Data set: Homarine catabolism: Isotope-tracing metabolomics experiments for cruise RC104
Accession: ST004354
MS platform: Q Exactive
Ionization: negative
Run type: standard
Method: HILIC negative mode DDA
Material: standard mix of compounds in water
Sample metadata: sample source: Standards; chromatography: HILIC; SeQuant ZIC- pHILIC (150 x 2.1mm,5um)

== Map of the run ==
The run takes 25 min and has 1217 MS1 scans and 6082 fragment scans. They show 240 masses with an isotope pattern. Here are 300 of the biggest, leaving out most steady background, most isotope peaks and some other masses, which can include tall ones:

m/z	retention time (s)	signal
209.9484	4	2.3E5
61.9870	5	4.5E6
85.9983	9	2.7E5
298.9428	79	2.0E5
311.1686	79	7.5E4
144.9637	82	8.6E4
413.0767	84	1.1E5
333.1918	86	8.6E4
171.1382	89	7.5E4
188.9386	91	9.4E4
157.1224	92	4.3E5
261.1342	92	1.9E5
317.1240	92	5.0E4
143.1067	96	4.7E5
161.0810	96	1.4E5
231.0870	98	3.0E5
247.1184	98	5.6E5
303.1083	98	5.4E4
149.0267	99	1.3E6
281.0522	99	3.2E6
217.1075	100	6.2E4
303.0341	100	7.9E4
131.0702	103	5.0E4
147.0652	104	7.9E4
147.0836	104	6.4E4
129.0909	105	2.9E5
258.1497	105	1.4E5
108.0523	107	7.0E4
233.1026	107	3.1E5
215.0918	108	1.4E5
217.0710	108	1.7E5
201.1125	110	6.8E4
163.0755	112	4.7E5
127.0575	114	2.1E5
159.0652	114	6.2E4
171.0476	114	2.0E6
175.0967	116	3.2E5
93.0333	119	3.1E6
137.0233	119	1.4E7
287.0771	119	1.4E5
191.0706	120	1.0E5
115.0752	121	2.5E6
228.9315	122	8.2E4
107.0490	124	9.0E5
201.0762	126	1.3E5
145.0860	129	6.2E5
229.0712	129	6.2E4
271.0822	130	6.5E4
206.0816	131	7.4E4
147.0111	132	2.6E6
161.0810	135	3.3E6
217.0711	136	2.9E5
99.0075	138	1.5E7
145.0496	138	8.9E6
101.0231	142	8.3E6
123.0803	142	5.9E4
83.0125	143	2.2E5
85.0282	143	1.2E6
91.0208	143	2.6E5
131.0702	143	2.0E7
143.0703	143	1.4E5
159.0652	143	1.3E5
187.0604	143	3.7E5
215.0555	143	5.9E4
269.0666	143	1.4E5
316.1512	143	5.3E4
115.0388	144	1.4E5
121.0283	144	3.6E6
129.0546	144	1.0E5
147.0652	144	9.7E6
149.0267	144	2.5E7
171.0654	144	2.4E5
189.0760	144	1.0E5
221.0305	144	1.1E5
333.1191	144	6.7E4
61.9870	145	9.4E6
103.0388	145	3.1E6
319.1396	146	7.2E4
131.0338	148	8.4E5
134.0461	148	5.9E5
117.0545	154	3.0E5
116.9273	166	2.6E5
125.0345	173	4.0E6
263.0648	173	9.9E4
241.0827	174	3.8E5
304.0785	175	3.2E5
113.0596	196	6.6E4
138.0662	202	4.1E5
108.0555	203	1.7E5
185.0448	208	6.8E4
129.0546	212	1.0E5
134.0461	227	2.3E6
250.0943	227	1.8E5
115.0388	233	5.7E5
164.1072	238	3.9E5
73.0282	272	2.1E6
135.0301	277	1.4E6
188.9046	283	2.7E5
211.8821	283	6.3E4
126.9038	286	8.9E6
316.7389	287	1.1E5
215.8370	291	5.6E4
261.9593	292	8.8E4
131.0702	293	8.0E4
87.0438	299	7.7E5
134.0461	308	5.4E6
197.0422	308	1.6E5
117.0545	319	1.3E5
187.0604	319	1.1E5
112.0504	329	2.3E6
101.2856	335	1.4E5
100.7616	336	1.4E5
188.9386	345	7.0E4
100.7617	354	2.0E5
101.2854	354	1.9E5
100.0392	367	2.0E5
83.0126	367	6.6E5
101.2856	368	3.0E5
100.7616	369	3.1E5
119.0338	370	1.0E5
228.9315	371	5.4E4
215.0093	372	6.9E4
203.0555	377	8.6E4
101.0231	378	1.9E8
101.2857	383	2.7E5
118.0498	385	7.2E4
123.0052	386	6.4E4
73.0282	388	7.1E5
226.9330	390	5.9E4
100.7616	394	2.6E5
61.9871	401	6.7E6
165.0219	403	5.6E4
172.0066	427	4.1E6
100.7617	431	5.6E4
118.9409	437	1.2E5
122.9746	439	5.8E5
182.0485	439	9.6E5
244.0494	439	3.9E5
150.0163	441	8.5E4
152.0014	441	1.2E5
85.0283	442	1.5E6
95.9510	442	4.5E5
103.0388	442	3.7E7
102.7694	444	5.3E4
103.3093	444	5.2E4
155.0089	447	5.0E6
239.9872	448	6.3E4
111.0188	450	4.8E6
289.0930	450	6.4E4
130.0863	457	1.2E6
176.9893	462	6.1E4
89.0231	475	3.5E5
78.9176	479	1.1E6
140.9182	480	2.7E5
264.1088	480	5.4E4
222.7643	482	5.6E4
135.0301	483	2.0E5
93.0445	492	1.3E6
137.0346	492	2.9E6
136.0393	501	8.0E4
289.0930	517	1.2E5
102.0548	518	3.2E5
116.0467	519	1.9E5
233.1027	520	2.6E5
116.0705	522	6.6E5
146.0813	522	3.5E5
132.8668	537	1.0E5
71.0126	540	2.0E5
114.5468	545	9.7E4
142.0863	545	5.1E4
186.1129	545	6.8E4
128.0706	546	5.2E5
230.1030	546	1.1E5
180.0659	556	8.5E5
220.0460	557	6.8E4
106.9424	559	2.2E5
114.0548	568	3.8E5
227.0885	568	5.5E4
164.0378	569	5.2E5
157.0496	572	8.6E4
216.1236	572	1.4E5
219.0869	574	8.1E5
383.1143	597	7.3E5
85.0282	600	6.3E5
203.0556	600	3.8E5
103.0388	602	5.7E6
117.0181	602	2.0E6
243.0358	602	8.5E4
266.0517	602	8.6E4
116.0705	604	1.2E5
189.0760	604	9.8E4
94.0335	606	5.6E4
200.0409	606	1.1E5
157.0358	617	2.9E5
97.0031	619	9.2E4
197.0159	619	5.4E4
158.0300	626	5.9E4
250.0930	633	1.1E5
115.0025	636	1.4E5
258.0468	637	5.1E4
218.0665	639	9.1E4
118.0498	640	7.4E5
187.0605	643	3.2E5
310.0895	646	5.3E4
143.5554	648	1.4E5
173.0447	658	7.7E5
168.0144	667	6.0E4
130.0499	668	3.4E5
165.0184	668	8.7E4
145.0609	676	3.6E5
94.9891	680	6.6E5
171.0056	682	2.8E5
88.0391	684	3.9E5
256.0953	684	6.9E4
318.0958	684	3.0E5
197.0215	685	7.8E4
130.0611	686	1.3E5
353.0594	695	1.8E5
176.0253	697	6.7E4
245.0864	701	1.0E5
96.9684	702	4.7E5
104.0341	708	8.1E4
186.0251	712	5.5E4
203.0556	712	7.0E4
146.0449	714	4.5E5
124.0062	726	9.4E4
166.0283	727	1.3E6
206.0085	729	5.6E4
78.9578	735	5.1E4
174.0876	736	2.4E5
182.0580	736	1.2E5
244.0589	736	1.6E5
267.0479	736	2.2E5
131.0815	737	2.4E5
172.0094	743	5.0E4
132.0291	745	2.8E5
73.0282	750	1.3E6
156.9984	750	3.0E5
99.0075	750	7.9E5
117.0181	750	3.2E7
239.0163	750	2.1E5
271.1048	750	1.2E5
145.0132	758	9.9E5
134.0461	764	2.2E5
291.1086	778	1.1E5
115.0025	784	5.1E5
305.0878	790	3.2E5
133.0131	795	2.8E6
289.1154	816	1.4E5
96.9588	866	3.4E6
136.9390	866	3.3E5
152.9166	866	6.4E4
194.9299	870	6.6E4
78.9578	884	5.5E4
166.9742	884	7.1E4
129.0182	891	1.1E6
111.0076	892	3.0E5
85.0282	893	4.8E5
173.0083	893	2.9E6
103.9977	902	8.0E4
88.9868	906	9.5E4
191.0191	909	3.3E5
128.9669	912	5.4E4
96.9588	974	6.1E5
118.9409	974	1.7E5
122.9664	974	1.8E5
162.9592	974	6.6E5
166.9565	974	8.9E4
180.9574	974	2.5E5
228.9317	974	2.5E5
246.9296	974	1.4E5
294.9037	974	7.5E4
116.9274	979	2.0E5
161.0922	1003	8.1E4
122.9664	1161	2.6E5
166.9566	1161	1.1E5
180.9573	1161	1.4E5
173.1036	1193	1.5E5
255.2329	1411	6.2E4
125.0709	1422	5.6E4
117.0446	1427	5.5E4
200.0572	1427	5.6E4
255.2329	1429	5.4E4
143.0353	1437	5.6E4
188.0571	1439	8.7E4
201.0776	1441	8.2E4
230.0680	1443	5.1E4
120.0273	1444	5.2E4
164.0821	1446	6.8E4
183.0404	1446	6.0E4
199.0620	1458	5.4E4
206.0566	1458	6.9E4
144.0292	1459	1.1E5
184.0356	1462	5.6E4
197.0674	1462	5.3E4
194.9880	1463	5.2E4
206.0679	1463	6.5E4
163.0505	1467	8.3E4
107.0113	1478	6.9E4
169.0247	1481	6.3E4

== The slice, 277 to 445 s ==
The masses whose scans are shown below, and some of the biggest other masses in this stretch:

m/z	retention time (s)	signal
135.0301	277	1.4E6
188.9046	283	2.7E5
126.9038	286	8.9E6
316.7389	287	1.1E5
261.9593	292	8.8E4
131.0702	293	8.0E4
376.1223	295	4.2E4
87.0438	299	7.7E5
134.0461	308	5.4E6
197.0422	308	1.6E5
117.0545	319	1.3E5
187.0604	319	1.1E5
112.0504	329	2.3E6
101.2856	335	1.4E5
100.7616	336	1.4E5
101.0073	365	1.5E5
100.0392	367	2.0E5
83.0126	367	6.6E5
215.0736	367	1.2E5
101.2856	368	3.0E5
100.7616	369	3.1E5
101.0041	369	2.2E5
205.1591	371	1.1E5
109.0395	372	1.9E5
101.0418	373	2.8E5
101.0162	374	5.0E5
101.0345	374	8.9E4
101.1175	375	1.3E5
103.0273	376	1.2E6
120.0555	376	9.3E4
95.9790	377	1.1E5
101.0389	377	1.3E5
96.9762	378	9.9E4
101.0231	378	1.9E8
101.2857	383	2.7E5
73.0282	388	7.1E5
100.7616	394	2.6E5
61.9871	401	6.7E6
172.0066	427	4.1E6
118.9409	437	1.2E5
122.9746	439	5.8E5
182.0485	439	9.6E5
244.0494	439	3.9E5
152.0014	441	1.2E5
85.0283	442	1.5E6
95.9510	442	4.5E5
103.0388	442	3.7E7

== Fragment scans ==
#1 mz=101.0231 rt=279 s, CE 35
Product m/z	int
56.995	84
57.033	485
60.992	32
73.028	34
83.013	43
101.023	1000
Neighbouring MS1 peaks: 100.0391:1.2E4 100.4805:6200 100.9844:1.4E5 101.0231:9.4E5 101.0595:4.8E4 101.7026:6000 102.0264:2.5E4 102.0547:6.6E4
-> The ion is C4H5O3-.
Assigned peaks: 101.023 precursor; 83.013 C4H3O2- (H2O lost); 73.028 C3H5O2- (CO lost); 60.992 CHO3- (C3H4 lost); 57.033 C3H5O- (CO2 lost)

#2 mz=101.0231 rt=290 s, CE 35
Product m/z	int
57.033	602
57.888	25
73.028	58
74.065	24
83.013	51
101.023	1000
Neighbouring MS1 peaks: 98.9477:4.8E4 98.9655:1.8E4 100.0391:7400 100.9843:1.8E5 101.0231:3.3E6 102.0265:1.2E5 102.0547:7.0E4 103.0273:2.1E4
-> The ion is C4H5O3-.
Assigned peaks: 101.023 precursor; 83.013 C4H3O2- (H2O lost); 73.028 C3H5O2- (CO lost); 57.033 C3H5O- (CO2 lost)

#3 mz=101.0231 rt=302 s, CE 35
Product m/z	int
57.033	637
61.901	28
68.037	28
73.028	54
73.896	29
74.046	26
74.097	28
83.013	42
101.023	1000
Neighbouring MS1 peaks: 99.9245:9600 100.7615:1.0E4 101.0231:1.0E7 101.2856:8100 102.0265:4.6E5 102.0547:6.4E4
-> The ion is C4H5O3-.
Assigned peaks: 101.023 precursor; 83.013 C4H3O2- (H2O lost); 73.028 C3H5O2- (CO lost); 57.033 C3H5O- (CO2 lost)

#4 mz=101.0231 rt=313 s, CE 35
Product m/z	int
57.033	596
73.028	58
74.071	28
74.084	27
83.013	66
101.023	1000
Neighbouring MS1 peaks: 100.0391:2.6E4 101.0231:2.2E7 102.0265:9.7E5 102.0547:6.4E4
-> The ion is C4H5O3-.
Assigned peaks: 101.023 precursor; 83.013 C4H3O2- (H2O lost); 73.028 C3H5O2- (CO lost); 57.033 C3H5O- (CO2 lost)

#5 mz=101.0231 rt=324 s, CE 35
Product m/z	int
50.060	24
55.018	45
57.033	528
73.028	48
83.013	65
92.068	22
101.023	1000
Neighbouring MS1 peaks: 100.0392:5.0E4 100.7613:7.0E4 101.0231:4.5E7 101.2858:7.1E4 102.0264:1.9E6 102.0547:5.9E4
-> The ion is C4H5O3-.
Assigned peaks: 101.023 precursor; 83.013 C4H3O2- (H2O lost); 73.028 C3H5O2- (CO lost); 57.033 C3H5O- (CO2 lost); 55.018 C3H3O- (CH2O2 lost)

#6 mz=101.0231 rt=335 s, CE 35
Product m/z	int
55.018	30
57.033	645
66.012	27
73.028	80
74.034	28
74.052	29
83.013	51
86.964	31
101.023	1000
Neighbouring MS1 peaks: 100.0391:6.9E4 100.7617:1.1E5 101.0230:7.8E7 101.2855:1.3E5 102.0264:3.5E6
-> The ion is C4H5O3-.
Assigned peaks: 101.023 precursor; 83.013 C4H3O2- (H2O lost); 73.028 C3H5O2- (CO lost); 57.033 C3H5O- (CO2 lost); 55.018 C3H3O- (CH2O2 lost)

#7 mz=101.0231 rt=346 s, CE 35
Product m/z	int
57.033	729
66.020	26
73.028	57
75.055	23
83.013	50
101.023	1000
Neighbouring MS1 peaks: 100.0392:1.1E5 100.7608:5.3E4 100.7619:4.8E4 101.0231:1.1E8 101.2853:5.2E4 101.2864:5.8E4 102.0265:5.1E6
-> The ion is C4H5O3-.
Assigned peaks: 101.023 precursor; 83.013 C4H3O2- (H2O lost); 73.028 C3H5O2- (CO lost); 57.033 C3H5O- (CO2 lost)

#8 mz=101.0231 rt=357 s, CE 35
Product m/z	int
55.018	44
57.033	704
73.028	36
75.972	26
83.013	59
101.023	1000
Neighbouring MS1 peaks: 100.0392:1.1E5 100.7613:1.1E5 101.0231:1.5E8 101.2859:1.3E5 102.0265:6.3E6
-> The ion is C4H5O3-.
Assigned peaks: 101.023 precursor; 83.013 C4H3O2- (H2O lost); 73.028 C3H5O2- (CO lost); 57.033 C3H5O- (CO2 lost); 55.018 C3H3O- (CH2O2 lost)

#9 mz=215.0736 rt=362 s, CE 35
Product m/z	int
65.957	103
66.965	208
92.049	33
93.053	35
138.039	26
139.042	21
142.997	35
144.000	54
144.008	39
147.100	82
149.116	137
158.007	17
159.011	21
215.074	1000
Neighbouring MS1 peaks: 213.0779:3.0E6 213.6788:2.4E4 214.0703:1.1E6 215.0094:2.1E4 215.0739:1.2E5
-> Neutral losses: C4H8 to 159.011.

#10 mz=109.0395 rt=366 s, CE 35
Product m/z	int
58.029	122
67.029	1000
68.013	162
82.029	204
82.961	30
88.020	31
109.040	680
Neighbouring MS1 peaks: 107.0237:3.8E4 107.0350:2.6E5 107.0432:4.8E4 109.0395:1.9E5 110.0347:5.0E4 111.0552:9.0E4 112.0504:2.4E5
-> Neutral losses: HCN to 82.029, C2H2O to 67.029. Small ions: 68.013 C3H2NO-, 67.029 C3H3N2-.

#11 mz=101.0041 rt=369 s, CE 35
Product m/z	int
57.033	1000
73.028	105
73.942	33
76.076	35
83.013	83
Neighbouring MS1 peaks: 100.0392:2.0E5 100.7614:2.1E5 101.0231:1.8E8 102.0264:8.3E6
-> Unassigned. The spectrum may be mixed.

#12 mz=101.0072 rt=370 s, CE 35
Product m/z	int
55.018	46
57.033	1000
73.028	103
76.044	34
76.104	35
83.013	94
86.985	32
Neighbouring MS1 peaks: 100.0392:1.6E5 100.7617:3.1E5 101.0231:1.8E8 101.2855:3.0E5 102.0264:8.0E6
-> Formula candidates: C4H5OS- 0.45. The spectrum may be mixed.

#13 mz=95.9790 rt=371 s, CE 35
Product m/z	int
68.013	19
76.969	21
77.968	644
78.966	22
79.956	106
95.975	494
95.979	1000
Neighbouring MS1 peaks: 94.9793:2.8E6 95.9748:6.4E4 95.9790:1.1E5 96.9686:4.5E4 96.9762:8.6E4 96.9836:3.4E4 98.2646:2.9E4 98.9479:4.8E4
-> Reads as inorganic or metal-containing ion.

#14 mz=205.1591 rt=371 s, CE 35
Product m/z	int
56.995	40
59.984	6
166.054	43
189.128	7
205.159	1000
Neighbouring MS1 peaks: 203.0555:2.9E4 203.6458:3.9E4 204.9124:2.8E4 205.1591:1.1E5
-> Tentative composition C14H21O-. This scan alone may not settle the call.

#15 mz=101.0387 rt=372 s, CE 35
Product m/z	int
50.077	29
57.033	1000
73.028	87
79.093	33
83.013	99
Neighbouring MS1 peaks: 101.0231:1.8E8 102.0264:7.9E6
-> No annotation. The spectrum may be mixed.

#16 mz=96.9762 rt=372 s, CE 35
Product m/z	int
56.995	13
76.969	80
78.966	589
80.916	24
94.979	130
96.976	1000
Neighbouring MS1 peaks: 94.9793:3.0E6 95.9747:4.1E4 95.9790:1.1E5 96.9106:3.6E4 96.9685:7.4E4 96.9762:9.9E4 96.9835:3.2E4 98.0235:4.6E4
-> Reads as inorganic or metal-containing ion. The spectrum may be mixed.

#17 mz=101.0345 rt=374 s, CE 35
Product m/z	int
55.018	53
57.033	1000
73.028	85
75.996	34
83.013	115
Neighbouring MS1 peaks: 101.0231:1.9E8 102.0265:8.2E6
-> Small ions: 73.028 C3H5O2-, 57.033 C3H5O-, 55.018 C3H3O-. Formula candidates: C3H5N2O2- 0.43. The spectrum may be mixed.

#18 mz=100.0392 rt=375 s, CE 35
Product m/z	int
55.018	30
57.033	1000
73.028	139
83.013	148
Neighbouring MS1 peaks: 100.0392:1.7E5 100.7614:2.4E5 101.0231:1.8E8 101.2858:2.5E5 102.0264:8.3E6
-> Neutral losses: NH3 to 83.013, HCN to 73.028, HNCO to 57.033. Small ions: 73.028 C3H5O2-, 57.033 C3H5O-.

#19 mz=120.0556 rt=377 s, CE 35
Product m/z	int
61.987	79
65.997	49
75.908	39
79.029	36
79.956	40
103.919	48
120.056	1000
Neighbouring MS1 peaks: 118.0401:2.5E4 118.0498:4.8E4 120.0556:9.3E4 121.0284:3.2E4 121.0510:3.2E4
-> Tentative composition C6H6N3-. This scan alone may not settle the call.

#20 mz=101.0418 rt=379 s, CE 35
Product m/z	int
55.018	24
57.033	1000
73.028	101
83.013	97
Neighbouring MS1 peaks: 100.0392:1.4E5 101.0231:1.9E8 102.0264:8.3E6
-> No annotation. The spectrum may be mixed.

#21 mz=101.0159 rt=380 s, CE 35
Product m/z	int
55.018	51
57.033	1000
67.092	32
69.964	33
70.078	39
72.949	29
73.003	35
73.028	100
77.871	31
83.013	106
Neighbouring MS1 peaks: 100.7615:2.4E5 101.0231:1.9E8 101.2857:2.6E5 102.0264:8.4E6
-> No annotation. The spectrum may be mixed.

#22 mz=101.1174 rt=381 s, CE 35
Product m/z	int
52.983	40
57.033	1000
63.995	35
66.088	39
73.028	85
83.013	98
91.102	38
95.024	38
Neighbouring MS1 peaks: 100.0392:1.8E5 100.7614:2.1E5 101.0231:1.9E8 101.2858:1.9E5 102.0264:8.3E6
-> No confident match or formula. The spectrum may be mixed.

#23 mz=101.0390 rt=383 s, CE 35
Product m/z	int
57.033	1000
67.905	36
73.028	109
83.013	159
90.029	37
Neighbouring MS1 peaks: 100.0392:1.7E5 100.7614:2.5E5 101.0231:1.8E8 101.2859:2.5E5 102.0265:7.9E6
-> No annotation. The spectrum may be mixed.

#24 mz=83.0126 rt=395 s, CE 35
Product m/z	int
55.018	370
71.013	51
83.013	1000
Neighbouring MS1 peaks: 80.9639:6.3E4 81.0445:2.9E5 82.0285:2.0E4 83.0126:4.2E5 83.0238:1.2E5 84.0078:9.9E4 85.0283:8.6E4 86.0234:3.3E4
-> Neutral losses: CO to 55.018. Small ions: 55.018 C3H3O-.

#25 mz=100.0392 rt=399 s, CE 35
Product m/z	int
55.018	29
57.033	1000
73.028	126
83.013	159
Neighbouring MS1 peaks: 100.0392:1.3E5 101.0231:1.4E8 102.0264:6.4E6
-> Neutral losses: NH3 to 83.013, HCN to 73.028, HNCO to 57.033. Small ions: 73.028 C3H5O2-, 57.033 C3H5O-.

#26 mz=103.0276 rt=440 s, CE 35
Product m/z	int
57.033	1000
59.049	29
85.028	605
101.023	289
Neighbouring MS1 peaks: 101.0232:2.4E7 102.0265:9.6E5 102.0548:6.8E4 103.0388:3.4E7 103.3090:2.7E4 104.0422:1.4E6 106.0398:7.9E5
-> Tentative composition C4H4N2Na-. This ion alone may not settle the call. Some main peaks are unassigned, so the spectrum may be mixed. The spectrum may be mixed.

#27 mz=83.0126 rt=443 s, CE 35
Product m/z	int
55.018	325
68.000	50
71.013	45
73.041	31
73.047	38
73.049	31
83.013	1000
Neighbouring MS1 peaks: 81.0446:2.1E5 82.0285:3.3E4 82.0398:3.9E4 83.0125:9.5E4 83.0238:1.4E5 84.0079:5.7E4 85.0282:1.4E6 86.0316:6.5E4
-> Tentative composition C4H3O2-. The spectrum may be mixed.
Assigned peaks: 83.013 precursor; 55.018 C3H3O- (CO lost)

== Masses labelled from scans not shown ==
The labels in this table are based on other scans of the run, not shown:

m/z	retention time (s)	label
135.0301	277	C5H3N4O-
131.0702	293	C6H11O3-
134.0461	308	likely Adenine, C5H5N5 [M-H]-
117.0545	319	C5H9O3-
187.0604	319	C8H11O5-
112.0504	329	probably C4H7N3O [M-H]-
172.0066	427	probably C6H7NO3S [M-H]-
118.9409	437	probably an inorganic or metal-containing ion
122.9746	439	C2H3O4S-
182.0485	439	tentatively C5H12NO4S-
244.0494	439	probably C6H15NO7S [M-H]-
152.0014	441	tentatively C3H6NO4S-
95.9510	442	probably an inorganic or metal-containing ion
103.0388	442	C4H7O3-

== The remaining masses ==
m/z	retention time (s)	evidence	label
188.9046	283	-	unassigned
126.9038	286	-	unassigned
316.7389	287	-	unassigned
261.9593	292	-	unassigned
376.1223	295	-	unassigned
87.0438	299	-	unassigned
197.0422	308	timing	probably [M+NO3]- of the molecule that gives 134.0461 (likely Adenine)
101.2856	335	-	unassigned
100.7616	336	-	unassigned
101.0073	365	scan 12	unassigned
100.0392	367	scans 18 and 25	unassigned
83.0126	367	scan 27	tentatively C4H3O2- (the spectrum may be mixed)
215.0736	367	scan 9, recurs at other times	unassigned (perhaps background, or a peak's tail)
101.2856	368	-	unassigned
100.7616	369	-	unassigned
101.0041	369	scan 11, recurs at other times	unassigned (perhaps background, or a peak's tail)
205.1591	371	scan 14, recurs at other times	tentatively C14H21O- (perhaps background, or a peak's tail)
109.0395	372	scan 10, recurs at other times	unassigned (perhaps background, or a peak's tail)
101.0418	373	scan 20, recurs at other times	unassigned (perhaps background, or a peak's tail)
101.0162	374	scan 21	unassigned
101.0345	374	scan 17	unassigned
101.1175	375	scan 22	unassigned
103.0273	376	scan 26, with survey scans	probably an isotope peak of 101.0231, and not the ion that its scan alone suggests
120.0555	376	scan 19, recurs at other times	tentatively C6H6N3- (perhaps background, or a peak's tail)
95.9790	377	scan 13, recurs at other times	probably an inorganic or metal-containing ion (perhaps background, or a peak's tail)
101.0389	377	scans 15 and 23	unassigned
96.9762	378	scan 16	probably an inorganic or metal-containing ion
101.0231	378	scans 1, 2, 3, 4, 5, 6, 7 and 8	C4H5O3-
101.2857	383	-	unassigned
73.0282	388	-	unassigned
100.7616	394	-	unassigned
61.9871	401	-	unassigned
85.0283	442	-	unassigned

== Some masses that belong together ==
- At 308 s, 2 masses probably come from one molecule, likely Adenine (C5H5N5): 134.0461 [M-H]- and 197.0422 [M+NO3]-.